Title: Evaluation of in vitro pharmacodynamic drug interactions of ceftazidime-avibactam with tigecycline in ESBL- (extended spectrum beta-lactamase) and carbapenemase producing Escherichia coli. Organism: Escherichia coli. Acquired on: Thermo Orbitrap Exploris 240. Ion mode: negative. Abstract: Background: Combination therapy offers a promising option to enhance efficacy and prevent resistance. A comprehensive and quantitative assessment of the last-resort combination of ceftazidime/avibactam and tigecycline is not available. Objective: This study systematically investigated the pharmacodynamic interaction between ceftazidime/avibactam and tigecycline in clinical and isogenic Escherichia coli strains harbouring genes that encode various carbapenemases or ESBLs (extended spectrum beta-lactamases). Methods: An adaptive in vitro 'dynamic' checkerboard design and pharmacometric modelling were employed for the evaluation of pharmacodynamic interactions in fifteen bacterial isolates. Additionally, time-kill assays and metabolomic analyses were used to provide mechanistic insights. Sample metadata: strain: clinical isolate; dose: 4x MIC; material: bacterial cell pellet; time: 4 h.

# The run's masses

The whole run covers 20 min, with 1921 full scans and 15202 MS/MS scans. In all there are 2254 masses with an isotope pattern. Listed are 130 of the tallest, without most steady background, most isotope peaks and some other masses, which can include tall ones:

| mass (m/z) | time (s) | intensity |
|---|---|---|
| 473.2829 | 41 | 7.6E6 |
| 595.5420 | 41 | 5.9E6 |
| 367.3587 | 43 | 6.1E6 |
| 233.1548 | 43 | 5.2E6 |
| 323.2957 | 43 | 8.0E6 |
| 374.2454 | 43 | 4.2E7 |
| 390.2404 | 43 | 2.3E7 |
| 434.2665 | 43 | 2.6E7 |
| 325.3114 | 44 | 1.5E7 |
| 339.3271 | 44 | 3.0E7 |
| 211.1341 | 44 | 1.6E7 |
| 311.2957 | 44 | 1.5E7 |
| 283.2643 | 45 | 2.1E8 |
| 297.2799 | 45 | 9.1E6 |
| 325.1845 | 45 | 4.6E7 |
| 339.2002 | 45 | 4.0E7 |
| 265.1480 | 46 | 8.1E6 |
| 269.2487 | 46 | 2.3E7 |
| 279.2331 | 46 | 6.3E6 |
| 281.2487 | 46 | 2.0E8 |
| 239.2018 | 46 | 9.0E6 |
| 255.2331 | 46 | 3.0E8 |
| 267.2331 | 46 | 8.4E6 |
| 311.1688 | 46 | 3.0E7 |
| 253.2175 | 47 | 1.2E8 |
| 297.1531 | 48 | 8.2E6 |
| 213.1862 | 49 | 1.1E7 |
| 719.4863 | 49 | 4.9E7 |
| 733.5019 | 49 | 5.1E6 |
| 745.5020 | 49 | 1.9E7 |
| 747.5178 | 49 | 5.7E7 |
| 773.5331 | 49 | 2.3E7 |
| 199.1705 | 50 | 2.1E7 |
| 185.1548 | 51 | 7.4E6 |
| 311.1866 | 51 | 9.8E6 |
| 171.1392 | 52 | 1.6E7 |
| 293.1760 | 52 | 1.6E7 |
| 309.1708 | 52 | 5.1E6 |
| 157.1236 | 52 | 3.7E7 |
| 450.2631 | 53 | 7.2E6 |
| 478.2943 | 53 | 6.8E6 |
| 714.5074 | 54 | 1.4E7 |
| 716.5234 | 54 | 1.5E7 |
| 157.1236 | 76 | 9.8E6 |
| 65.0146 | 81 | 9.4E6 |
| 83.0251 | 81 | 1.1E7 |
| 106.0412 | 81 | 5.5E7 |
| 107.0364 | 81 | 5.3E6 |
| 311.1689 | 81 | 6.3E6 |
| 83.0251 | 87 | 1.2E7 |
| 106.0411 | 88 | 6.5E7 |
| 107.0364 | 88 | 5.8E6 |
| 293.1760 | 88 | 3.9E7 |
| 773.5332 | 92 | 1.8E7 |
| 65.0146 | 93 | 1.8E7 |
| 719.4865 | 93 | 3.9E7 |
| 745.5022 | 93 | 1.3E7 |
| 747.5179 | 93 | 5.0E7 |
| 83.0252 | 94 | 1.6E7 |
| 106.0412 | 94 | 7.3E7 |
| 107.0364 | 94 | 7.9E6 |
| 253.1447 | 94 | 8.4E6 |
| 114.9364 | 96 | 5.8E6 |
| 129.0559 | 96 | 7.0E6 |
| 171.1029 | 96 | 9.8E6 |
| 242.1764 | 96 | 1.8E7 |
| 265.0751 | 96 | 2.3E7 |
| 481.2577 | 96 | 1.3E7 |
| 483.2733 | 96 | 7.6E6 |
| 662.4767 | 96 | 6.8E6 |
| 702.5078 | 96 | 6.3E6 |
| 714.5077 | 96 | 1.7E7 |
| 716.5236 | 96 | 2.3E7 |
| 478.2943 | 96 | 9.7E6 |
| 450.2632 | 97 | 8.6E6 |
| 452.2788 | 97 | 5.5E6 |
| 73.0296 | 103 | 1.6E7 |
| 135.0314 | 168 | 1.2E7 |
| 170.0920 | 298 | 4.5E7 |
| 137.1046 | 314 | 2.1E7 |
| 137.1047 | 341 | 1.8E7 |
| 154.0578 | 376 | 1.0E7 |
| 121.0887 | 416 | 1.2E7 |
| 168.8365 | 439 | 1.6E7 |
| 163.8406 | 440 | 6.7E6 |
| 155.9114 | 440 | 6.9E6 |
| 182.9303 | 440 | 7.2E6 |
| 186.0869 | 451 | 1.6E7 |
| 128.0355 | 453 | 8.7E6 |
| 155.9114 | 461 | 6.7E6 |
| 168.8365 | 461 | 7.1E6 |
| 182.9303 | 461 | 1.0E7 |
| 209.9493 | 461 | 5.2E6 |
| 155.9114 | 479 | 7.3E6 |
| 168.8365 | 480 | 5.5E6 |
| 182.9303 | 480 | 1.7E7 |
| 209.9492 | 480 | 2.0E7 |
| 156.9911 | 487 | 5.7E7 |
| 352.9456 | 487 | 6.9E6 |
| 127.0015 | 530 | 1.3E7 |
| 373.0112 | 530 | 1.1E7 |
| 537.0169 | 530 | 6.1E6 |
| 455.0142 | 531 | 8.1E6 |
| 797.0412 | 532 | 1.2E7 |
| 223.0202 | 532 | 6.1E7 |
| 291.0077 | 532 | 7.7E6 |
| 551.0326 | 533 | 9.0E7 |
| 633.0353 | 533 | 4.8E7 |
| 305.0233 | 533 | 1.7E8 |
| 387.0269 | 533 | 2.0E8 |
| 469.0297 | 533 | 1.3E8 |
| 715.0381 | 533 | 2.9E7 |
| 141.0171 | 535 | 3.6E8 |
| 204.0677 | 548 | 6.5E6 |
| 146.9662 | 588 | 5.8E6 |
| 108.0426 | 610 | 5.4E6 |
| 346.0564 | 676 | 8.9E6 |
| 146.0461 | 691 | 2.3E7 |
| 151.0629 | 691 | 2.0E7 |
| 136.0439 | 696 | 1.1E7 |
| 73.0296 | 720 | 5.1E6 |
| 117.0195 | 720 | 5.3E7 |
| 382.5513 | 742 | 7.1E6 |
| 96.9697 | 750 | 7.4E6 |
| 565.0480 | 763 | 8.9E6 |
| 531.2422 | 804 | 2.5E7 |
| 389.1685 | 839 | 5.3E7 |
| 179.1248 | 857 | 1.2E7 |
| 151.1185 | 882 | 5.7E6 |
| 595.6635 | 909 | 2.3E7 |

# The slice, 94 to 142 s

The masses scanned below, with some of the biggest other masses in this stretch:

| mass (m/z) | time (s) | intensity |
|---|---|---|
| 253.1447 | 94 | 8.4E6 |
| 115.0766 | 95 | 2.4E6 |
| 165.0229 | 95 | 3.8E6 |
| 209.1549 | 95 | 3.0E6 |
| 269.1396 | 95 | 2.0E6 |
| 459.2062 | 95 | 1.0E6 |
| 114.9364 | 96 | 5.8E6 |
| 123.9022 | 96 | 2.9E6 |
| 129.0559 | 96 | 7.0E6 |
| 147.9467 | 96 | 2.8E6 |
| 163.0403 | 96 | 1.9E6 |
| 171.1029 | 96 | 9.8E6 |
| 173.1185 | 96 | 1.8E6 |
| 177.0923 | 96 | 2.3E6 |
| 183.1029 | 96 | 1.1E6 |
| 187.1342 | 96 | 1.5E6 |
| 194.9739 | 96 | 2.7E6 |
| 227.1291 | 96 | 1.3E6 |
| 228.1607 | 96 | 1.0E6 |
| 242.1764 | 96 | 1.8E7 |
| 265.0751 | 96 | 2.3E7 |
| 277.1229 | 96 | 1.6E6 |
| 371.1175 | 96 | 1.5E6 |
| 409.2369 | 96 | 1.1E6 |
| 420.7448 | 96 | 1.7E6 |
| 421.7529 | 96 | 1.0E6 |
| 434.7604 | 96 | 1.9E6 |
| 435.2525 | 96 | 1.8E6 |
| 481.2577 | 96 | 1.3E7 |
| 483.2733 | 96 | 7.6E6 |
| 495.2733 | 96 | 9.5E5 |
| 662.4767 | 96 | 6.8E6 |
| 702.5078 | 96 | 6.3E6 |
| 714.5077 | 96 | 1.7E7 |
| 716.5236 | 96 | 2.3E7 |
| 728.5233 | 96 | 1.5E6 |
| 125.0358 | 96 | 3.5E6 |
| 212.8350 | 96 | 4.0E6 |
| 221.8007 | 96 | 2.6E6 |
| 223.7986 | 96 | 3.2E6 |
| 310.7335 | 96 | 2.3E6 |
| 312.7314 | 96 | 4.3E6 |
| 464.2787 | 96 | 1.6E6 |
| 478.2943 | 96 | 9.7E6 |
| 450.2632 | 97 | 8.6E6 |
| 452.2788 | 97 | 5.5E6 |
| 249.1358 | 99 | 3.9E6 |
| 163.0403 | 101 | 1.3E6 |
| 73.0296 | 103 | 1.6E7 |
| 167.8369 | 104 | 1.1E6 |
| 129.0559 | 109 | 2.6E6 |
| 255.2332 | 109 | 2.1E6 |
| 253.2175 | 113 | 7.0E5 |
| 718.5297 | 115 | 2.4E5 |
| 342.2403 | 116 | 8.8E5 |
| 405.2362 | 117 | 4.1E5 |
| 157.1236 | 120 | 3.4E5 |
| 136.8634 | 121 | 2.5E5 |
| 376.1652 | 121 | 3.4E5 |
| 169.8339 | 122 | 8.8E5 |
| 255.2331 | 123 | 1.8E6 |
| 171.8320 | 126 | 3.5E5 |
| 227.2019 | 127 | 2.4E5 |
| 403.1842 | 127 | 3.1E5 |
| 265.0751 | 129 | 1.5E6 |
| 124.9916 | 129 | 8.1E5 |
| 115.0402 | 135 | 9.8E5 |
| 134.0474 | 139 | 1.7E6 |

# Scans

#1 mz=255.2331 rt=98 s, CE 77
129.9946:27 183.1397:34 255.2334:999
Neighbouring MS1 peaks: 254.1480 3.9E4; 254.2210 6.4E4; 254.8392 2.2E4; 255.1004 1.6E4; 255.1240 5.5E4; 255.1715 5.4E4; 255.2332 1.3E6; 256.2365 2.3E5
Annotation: Ion formula C16H31O2-; adduct and structure open. A better scan would help confirm this.
Assigned peaks:
- m/z 183.1397 C11H19O2-
- m/z 255.2334 precursor

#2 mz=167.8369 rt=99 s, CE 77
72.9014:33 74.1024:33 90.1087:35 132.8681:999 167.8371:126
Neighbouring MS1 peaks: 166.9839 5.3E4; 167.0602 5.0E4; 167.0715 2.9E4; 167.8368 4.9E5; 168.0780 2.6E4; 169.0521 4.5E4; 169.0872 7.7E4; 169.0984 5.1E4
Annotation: Reads as inorganic or metal-containing ion.

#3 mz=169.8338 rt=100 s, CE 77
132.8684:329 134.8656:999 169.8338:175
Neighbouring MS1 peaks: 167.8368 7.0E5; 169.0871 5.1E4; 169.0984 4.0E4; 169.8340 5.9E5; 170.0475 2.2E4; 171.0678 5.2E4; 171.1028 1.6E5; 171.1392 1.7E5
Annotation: Reads as inorganic or metal-containing ion.

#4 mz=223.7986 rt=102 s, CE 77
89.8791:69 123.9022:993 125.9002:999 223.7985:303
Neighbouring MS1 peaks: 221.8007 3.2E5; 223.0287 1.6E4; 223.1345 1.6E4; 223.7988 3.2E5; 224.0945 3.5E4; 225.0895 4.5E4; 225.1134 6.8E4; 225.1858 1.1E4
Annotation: Reads as inorganic or metal-containing ion. A better scan would help confirm this.

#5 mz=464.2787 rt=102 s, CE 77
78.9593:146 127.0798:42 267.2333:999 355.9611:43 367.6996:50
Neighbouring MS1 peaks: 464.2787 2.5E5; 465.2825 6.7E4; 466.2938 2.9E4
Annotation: Likely the lipid LPE 17:1 (C22H44NO7P, [M-H]-).
Assigned peaks:
- m/z 78.9593 O3P-
- m/z 267.2333 C17H31O2-

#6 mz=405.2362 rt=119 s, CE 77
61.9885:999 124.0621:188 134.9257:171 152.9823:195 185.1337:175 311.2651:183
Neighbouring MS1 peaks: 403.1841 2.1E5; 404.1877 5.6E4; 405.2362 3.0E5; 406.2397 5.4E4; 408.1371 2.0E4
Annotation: Formula candidates: C17H33N4O7-, score 0.12.

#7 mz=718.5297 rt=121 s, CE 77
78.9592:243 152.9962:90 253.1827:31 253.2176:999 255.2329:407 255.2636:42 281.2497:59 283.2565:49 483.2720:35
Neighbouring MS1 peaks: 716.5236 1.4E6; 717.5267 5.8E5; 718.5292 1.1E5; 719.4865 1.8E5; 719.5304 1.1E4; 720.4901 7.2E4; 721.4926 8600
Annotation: Formula candidates: C34H78N3O8P2-, score 0.29.

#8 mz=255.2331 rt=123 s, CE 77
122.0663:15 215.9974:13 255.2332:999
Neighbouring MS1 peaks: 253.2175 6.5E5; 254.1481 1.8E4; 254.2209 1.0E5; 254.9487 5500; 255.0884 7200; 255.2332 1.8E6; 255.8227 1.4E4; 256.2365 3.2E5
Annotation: Ion formula C16H31O2-; adduct and structure open. A better scan would help confirm this.

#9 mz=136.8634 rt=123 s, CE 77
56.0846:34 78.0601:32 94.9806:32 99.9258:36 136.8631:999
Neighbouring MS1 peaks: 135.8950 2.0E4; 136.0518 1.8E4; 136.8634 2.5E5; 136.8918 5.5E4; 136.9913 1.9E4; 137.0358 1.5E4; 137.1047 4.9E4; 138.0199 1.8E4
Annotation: Reads as inorganic or metal-containing ion.

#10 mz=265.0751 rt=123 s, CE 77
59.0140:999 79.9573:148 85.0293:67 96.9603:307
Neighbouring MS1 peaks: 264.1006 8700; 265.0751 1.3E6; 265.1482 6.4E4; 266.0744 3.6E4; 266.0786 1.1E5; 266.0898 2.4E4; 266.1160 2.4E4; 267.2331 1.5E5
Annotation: Ion formula C10H17O6S-; adduct and structure open. A better scan would help confirm this.
Assigned peaks:
- m/z 59.0140 C2H3O2-
- m/z 85.0293 C4H5O2-
- m/z 96.9603 HO4S-

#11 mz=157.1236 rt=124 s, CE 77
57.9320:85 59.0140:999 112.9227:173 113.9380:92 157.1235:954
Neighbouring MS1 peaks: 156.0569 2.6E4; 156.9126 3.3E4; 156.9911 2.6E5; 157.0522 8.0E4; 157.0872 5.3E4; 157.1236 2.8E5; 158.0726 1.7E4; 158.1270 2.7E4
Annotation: C9H17O2-; most likely C9H18O2 as [M-H]-. No structure assigned. The spectrum may be mixed.
Ranked candidates for C9H18O2 [M-H]-:
- Heptyl acetate, CCCCCCCOC(C)=O (0.28)
- something else (0.72)
Assigned peaks:
- m/z 59.0140 C2H3O2-
- m/z 157.1235 precursor

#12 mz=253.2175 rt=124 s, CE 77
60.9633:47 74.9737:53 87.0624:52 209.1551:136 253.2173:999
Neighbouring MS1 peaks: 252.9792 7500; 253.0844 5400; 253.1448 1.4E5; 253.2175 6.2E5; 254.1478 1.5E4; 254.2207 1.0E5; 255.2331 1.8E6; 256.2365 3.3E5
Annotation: Ion formula C16H29O2-; adduct and structure open. May be an in-source fragment.

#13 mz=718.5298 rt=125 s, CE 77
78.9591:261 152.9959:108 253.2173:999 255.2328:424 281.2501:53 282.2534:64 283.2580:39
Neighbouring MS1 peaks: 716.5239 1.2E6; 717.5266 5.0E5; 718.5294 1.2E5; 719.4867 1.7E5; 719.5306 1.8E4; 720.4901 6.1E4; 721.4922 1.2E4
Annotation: A weak lead: PE 34:1, C39H76NO8P, [M-H]-. The selected precursor is its M+2 isotope peak.

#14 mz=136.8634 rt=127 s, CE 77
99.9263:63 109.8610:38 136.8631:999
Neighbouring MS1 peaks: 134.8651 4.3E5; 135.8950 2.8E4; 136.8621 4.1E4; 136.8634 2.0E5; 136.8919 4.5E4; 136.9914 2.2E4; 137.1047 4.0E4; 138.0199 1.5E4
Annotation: Reads as inorganic or metal-containing ion. A better scan would help confirm this.

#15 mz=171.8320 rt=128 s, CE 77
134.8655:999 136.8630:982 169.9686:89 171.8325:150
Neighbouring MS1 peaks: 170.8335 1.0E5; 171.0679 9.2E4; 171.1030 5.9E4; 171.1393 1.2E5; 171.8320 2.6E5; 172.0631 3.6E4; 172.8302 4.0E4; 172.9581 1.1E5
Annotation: Reads as inorganic or metal-containing ion. A better scan would help confirm this.

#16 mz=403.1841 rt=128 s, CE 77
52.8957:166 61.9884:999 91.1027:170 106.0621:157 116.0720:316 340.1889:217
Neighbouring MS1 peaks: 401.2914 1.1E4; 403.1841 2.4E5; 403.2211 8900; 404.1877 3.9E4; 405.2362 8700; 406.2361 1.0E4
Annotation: Formula candidates: C16H27N4O8-, score 0.51.

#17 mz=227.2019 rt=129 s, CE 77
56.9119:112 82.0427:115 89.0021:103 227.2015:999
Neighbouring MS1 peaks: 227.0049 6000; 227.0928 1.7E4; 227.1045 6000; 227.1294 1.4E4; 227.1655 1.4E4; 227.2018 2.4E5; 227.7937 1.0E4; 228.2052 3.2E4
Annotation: Ion formula C14H27O2-; adduct and structure open. May be an in-source fragment.

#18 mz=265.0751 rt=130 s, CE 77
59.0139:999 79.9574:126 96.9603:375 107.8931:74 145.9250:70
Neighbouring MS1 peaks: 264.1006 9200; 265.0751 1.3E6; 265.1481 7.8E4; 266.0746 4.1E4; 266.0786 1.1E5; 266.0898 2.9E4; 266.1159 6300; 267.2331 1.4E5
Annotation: C10H17O6S-; most likely C10H18O6S as [M-H]-. No structure assigned. A better scan would help confirm this.
Assigned peaks:
- m/z 59.0139 C2H3O2-
- m/z 96.9603 HO4S-

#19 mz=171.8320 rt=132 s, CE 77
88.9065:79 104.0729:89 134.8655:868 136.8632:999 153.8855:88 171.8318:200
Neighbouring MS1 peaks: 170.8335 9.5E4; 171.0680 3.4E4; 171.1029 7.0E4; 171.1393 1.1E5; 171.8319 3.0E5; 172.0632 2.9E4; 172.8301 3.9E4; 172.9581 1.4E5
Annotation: Reads as inorganic or metal-containing ion. A better scan would help confirm this.

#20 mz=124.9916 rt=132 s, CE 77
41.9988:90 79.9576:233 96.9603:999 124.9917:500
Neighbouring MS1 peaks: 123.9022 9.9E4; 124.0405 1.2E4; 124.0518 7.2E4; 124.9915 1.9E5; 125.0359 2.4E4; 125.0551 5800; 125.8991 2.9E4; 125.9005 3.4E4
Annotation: [M-H]- of C2H6O4S, probably Ethyl sulfate, CCOS(=O)(=O)O.
Ranked candidates for C2H6O4S [M-H]-:
- Ethyl sulfate, CCOS(=O)(=O)O (0.80)
- something else (0.20)
Assigned peaks:
- m/z 96.9603 HO4S- hydrogen sulfate
- m/z 124.9917 precursor

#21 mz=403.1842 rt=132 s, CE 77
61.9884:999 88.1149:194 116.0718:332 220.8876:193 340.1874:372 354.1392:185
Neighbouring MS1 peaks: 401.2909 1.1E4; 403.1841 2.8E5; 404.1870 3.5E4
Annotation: Formula candidates: C16H27N4O8-, score 0.16.

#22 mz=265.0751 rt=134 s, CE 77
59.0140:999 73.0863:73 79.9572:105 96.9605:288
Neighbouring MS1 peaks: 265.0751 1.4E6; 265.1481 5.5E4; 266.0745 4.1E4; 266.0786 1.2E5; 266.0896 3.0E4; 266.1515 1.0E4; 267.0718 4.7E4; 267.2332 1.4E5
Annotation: C10H17O6S-; most likely C10H18O6S as [M-H]-. No structure assigned. A better scan would help confirm this.
Assigned peaks:
- m/z 59.0140 C2H3O2-
- m/z 96.9605 HO4S-

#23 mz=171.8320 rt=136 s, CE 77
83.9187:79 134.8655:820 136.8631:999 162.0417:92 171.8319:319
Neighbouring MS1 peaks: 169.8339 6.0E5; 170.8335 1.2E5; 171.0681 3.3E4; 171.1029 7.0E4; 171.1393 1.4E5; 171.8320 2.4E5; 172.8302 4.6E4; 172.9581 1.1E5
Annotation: Reads as inorganic or metal-containing ion. A better scan would help confirm this.

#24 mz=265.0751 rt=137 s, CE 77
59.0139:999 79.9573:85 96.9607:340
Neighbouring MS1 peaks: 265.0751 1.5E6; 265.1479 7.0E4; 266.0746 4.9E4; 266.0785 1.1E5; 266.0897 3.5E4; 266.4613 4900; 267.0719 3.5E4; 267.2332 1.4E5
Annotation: Best ion formula, uncertain: C10H17O6S-. A better scan would help confirm this.
Assigned peaks:
- m/z 59.0139 C2H3O2-
- m/z 96.9607 HO4S-

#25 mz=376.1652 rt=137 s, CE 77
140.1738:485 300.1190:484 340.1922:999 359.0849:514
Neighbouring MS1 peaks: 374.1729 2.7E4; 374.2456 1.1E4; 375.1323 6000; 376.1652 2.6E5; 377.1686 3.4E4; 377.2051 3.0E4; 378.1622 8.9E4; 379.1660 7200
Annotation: Ion formula C16H27ClN3O5-; adduct and structure open. This ion alone may not settle the call. Some main peaks are unassigned, so the spectrum may be mixed.

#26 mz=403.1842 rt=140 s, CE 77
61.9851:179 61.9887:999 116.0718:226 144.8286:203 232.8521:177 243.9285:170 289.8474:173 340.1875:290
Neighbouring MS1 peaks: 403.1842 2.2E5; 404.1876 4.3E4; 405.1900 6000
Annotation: Formula candidates: C16H27N4O8-, score 0.27.

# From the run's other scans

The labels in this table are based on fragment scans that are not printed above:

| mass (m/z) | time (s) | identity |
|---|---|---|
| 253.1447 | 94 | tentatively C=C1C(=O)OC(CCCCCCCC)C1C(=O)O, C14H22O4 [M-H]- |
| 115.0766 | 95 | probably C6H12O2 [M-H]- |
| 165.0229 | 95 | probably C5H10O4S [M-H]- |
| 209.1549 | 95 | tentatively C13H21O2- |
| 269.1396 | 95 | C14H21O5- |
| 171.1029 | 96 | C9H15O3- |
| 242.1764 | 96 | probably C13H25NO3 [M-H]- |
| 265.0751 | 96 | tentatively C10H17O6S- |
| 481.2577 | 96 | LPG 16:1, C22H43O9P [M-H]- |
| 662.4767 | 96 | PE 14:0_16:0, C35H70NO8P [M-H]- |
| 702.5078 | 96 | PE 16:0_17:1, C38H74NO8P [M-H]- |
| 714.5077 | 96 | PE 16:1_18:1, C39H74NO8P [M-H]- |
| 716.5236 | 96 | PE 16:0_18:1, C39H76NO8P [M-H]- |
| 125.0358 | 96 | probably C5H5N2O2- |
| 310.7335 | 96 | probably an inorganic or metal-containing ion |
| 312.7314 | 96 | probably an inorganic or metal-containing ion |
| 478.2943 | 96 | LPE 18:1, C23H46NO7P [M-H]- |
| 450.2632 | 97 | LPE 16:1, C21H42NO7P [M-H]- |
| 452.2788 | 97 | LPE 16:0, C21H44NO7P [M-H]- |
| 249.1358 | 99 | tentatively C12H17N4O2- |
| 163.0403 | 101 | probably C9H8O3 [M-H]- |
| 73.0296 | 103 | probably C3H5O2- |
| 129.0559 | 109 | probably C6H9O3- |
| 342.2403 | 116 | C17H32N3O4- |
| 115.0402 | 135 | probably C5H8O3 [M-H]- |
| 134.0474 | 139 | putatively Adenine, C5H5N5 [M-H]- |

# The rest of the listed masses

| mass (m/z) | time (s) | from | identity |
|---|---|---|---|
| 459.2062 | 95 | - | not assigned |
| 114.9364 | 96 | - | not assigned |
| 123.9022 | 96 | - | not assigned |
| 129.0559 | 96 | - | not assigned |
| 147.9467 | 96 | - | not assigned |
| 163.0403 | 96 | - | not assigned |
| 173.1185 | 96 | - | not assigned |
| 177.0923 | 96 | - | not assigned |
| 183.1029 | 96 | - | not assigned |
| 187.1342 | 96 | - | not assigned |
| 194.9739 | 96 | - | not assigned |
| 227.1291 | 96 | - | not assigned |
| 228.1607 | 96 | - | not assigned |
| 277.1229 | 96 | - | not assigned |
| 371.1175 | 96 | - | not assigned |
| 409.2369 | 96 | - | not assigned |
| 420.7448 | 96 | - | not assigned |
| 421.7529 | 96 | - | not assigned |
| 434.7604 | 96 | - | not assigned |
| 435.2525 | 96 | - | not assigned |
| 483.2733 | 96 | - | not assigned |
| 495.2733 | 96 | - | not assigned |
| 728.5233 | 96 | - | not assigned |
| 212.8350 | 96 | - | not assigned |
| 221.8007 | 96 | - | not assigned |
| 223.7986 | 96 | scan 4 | probably an inorganic or metal-containing ion |
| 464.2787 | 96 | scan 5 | likely LPE 17:1, C22H44NO7P [M-H]-, often an added standard |
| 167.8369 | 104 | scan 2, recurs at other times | probably an inorganic or metal-containing ion (perhaps background, or a peak's tail) |
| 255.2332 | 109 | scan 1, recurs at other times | probably C16H31O2- (perhaps background, or a peak's tail) |
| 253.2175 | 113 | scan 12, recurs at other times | probably C16H29O2- (perhaps background, or a peak's tail) |
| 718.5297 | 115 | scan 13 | perhaps an isotope peak of C39H75NO8P- |
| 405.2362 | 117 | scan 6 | not assigned |
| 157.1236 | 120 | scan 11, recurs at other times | probably C9H18O2 [M-H]- (the spectrum may be mixed) (perhaps background, or a peak's tail) |
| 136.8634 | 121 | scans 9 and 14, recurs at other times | probably an inorganic or metal-containing ion (perhaps background, or a peak's tail) |
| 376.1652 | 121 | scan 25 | probably C16H27ClN3O5- (the spectrum may be mixed) |
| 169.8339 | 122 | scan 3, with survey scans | probably an isotope peak of 167.8369 |
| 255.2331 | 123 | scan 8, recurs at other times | probably C16H31O2- (perhaps background, or a peak's tail) |
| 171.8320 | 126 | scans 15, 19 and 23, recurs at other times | probably an inorganic or metal-containing ion (perhaps background, or a peak's tail) |
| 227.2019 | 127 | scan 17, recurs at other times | probably C14H27O2- (perhaps background, or a peak's tail) |
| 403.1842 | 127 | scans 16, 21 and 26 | not assigned |
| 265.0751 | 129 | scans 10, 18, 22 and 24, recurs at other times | probably C10H18O6S [M-H]- (perhaps background, or a peak's tail) |
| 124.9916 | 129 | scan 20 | likely Ethyl sulfate, C2H6O4S [M-H]- |